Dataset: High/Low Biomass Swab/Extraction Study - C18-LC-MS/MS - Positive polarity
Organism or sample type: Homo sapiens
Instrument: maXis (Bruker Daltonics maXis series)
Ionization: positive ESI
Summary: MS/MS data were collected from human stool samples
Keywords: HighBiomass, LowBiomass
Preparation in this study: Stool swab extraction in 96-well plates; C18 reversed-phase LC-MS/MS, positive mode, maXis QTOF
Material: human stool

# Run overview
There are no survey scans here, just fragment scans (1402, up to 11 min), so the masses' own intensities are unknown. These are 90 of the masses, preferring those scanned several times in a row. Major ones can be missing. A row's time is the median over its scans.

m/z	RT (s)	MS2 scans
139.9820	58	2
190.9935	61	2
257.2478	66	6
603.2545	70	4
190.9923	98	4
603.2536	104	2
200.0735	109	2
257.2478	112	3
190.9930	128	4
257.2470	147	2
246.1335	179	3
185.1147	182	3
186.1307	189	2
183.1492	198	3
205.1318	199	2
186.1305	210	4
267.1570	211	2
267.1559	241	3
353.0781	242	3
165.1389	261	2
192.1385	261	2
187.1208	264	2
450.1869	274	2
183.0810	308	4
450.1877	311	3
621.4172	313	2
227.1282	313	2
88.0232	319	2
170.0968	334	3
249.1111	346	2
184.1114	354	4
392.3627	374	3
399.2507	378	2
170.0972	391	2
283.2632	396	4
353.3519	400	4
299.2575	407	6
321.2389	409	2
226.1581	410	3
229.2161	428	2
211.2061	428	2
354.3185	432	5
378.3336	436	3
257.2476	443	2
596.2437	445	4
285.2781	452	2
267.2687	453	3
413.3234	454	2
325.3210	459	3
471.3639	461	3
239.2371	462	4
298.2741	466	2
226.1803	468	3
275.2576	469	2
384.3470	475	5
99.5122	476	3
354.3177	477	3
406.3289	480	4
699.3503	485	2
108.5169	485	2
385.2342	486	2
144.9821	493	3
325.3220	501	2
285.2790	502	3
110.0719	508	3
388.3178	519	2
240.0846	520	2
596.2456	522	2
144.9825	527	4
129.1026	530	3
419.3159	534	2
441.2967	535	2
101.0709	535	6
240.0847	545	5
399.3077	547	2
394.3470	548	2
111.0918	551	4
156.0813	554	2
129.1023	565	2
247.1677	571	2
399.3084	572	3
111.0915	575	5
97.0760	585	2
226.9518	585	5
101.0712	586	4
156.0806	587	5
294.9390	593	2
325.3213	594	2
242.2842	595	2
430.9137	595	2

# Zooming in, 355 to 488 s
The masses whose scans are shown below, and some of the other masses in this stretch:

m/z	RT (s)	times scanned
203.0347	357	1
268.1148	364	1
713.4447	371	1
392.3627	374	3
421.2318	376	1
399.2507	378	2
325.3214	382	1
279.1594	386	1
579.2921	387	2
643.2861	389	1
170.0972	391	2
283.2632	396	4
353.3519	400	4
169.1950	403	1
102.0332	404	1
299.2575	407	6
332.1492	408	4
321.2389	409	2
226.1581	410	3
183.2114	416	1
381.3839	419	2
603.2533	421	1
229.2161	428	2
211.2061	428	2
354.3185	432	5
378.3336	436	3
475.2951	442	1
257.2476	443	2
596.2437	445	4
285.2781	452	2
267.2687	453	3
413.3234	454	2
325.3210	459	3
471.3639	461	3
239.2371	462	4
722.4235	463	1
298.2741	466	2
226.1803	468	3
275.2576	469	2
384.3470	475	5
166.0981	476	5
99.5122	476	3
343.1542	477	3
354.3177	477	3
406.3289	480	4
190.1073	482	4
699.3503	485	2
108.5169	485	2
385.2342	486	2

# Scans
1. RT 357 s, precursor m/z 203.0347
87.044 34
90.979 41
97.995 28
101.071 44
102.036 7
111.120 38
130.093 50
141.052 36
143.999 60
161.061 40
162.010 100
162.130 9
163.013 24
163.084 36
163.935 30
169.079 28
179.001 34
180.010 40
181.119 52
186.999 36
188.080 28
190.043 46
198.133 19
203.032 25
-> No confident match or formula.

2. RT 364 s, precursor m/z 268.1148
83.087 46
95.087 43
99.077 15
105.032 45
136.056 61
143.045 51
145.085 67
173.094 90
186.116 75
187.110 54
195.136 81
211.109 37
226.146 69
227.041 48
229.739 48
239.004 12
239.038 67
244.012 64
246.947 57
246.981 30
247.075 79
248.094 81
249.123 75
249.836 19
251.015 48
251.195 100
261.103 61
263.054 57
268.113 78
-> Small ions: 95.087 C7H11+, 83.087 C6H11+.

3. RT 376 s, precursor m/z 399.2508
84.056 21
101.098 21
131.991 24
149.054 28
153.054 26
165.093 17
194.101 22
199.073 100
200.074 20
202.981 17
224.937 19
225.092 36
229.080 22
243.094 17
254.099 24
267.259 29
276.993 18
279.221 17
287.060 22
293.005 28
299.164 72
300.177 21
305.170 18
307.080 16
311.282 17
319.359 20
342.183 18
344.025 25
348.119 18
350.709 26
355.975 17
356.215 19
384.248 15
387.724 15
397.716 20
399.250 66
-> [M+H]+ of C18H39O7P; best candidate, uncertain: Tri(butoxyethyl)phosphate, CCCCOCCOP(=O)(OCCOCCCC)OCCOCCCC. Much of the strong signal is not assigned to this ion.

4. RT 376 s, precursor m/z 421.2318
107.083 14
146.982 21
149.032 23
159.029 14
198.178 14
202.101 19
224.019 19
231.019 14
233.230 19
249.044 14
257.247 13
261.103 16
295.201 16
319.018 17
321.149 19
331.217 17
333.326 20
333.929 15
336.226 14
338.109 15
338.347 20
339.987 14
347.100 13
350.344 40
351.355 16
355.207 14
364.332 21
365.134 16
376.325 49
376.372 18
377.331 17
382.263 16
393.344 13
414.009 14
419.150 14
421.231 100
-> Appears at about the same time as scan 3, and together they fit one molecule, C18H39O7P, as [M+H]+ there and [M+Na]+ here. That would make the ion C18H39NaO7P+.

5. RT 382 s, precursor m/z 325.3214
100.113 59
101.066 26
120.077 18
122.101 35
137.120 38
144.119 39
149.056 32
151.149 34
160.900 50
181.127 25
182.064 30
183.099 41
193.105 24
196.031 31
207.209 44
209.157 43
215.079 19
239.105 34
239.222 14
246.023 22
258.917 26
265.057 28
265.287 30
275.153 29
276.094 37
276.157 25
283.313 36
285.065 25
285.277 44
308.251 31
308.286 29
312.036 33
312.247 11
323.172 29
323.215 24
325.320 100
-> Losses from the precursor: C2H2O to 283.313. Small ions: 151.149 C11H19+, 100.113 C6H14N+.

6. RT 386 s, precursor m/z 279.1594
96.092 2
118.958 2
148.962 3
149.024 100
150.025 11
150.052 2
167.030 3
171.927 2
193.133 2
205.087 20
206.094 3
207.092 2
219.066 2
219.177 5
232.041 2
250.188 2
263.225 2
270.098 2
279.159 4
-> Ion C16H23O4+, likely [M+H]+ of C16H22O4; structure open. Class: Benzene and substituted derivatives.
Structure candidates for C16H22O4 [M+H]+, most likely first:
  9% Dibutyl phthalate, CCCCOC(=O)c1ccccc1C(=O)OCCCC
  3% Diisobutyl phthalate, CC(C)COC(=O)c1ccccc1C(=O)OCC(C)C
  88% none of these
Annotated peaks:
  279.159 = precursor
  205.087 = C12H13O3+ loss of C4H10O
  149.024 = C8H5O3+

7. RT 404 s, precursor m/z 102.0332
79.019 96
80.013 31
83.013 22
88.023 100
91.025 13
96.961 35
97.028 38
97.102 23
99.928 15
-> Unknown.

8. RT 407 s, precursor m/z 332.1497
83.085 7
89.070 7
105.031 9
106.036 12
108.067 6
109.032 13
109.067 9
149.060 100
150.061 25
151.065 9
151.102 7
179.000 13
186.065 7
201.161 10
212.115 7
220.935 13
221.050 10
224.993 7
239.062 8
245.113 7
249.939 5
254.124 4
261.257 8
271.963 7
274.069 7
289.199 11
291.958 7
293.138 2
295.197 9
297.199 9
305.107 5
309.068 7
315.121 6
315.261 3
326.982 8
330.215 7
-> The ion is C18H22NO5+.
Annotated peaks:
  315.121 = C18H19O5+ loss of NH3
  274.069 = C14H12NO5+ loss of C4H10
  149.060 = C9H9O2+
  108.067 = C3H10NO3+
  83.085 = C6H11+

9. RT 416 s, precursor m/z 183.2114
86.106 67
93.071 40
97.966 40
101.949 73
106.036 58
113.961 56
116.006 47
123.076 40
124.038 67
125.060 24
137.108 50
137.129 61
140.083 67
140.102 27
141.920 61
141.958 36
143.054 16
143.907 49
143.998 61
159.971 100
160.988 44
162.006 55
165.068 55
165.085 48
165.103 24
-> Unknown.

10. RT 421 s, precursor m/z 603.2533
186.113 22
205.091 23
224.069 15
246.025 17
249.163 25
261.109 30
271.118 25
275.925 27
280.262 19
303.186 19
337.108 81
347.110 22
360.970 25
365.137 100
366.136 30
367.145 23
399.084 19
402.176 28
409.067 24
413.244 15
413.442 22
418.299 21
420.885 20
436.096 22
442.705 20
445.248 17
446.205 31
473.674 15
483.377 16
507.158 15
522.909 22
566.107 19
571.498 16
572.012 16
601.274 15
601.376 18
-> Ranked ion formulas (unconfirmed): C28H40N2NaO11+ 0.08.

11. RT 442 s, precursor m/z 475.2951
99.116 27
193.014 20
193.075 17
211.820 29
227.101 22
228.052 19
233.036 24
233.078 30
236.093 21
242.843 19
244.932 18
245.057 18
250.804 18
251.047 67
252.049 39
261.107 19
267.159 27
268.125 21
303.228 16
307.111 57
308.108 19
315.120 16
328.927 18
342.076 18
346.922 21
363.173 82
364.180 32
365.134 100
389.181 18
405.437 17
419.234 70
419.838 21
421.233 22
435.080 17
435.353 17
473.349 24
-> Losses from the precursor: C4H8 to 419.234. Small ions: 99.116 C7H15+.

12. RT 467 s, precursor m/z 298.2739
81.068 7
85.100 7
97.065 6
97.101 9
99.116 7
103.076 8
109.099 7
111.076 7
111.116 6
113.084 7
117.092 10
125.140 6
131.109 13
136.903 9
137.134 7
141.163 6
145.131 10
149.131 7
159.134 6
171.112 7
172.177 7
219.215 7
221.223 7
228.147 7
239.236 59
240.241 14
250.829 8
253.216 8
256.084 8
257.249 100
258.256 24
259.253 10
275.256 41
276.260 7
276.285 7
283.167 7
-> The ion is C18H36NO2+.
Annotated peaks:
  257.249 = C16H33O2+ loss of C2H3N
  253.216 = C16H29O2+ loss of C2H7N
  239.236 = C16H31O+ loss of C2H5NO
  149.131 = C11H17+
  141.163 = C10H21+
  137.134 = C10H17+
  117.092 = C6H13O2+
  111.116 = C8H15+
  103.076 = C5H11O2+
  99.116 = C7H15+
  97.101 = C7H13+
  97.065 = C6H9O+
  85.100 = C6H13+

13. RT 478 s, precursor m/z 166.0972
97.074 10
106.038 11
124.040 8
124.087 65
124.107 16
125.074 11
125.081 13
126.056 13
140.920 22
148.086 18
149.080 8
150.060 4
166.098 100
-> Tentative composition C8H12N3O+. This scan alone may not settle the call.

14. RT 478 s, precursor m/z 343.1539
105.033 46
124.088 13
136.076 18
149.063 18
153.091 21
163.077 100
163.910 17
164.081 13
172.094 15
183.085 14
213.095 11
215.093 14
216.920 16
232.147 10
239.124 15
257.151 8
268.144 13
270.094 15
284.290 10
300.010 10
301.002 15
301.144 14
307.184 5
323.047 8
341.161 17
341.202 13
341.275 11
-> Likely Di(propylene glycol) dibenzoate, CC(COCC(C)OC(=O)c1ccccc1)OC(=O)c1ccccc1 or a close isomer (C20H22O5, [M+H]+). Class: Benzene and substituted derivatives.
Structure candidates for C20H22O5 [M+H]+, most likely first:
  43% Di(propylene glycol) dibenzoate, CC(COCC(C)OC(=O)c1ccccc1)OC(=O)c1ccccc1
  8% 3-(3-benzoyloxypropoxy)propyl benzoate, O=C(OCCCOCCCOC(=O)c1ccccc1)c1ccccc1
  7% 2-(2-benzoyloxypropoxy)propyl benzoate, CC(COC(=O)c1ccccc1)OCC(C)OC(=O)c1ccccc1
  42% none of these
Annotated peaks:
  301.144 = C18H21O4+ loss of C2H2O
  215.093 = C10H15O5+
  163.077 = C10H11O2+
  153.091 = C9H13O2+
  105.033 = C7H5O+

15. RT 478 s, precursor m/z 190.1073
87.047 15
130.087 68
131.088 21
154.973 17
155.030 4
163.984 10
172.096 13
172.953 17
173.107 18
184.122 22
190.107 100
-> Tentative composition C8H16NO4+.

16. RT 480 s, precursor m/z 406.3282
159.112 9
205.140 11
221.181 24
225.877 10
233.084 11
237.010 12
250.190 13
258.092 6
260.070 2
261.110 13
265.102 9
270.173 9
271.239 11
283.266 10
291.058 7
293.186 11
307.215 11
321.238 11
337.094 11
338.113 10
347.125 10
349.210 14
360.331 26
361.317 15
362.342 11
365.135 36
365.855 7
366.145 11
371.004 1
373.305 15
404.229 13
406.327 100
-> Tentative composition C23H45NNaO3+. This ion alone may not settle the call.

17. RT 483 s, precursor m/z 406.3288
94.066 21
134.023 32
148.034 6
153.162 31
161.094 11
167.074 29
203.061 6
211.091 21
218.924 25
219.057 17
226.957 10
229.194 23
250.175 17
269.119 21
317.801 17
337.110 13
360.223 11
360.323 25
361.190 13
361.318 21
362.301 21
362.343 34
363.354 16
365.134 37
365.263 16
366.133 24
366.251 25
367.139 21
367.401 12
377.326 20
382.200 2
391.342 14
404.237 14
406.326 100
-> Tentative composition C23H45NNaO3+. This ion alone may not settle the call.

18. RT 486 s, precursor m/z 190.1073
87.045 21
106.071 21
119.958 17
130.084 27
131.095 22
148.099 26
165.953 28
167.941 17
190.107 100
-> The ion is C8H16NO4+. This scan alone may not settle the call.

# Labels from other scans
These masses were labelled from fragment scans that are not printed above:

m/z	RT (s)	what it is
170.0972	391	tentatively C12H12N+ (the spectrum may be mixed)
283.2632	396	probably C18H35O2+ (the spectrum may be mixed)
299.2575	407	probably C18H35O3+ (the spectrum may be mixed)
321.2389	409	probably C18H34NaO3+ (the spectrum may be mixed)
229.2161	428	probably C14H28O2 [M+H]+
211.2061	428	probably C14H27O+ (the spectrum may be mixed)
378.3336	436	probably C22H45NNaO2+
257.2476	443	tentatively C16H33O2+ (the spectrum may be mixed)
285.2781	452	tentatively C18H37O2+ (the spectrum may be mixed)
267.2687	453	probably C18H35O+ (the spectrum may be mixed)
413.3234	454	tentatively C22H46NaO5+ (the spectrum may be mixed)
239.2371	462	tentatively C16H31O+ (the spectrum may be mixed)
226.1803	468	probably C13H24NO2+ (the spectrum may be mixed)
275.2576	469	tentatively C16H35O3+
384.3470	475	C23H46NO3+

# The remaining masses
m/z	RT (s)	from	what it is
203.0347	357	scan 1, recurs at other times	unassigned (perhaps background, or a peak's tail)
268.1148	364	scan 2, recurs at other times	unassigned (perhaps background, or a peak's tail)
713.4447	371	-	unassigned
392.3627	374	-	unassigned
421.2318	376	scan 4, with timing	probably [M+Na]+ of the molecule that gives 399.2507 (tentatively Tri(butoxyethyl)phosphate), usually a lab contaminant
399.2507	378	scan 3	tentatively Tri(butoxyethyl)phosphate, C18H39O7P [M+H]+ (the spectrum may be mixed), usually a lab contaminant
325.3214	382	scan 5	unassigned
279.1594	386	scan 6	probably C16H22O4 [M+H]+
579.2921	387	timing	probably [2M+Na]+ of the molecule that gives 279.1594 (C16H22O4)
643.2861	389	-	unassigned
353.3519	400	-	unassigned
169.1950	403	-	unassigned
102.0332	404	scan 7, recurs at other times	unassigned (perhaps background, or a peak's tail)
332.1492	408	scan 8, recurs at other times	C18H22NO5+ (perhaps background, or a peak's tail)
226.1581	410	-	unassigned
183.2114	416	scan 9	unassigned
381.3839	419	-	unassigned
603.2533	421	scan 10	unassigned
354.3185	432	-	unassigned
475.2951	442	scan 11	unassigned
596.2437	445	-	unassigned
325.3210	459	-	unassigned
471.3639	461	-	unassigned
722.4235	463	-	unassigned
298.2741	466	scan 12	C18H36NO2+
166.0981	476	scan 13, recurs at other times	tentatively C8H12N3O+ (perhaps background, or a peak's tail)
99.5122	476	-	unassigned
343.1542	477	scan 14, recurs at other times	likely Di(propylene glycol) dibenzoate or an isomer, C20H22O5 [M+H]+, usually a lab contaminant (perhaps background, or a peak's tail)
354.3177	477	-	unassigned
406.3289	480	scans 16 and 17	tentatively C23H45NNaO3+
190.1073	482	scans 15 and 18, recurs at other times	tentatively C8H16NO4+ (perhaps background, or a peak's tail)
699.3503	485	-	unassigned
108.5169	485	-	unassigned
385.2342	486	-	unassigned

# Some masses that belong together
- At 378 s, 2 masses probably come from one molecule, tentatively Tri(butoxyethyl)phosphate (C18H39O7P), usually a lab contaminant: 399.2507 [M+H]+ and 421.2318 [M+Na]+.
- At 386 s, 2 masses probably come from one molecule, C16H22O4: 279.1594 [M+H]+ and 579.2921 [2M+Na]+.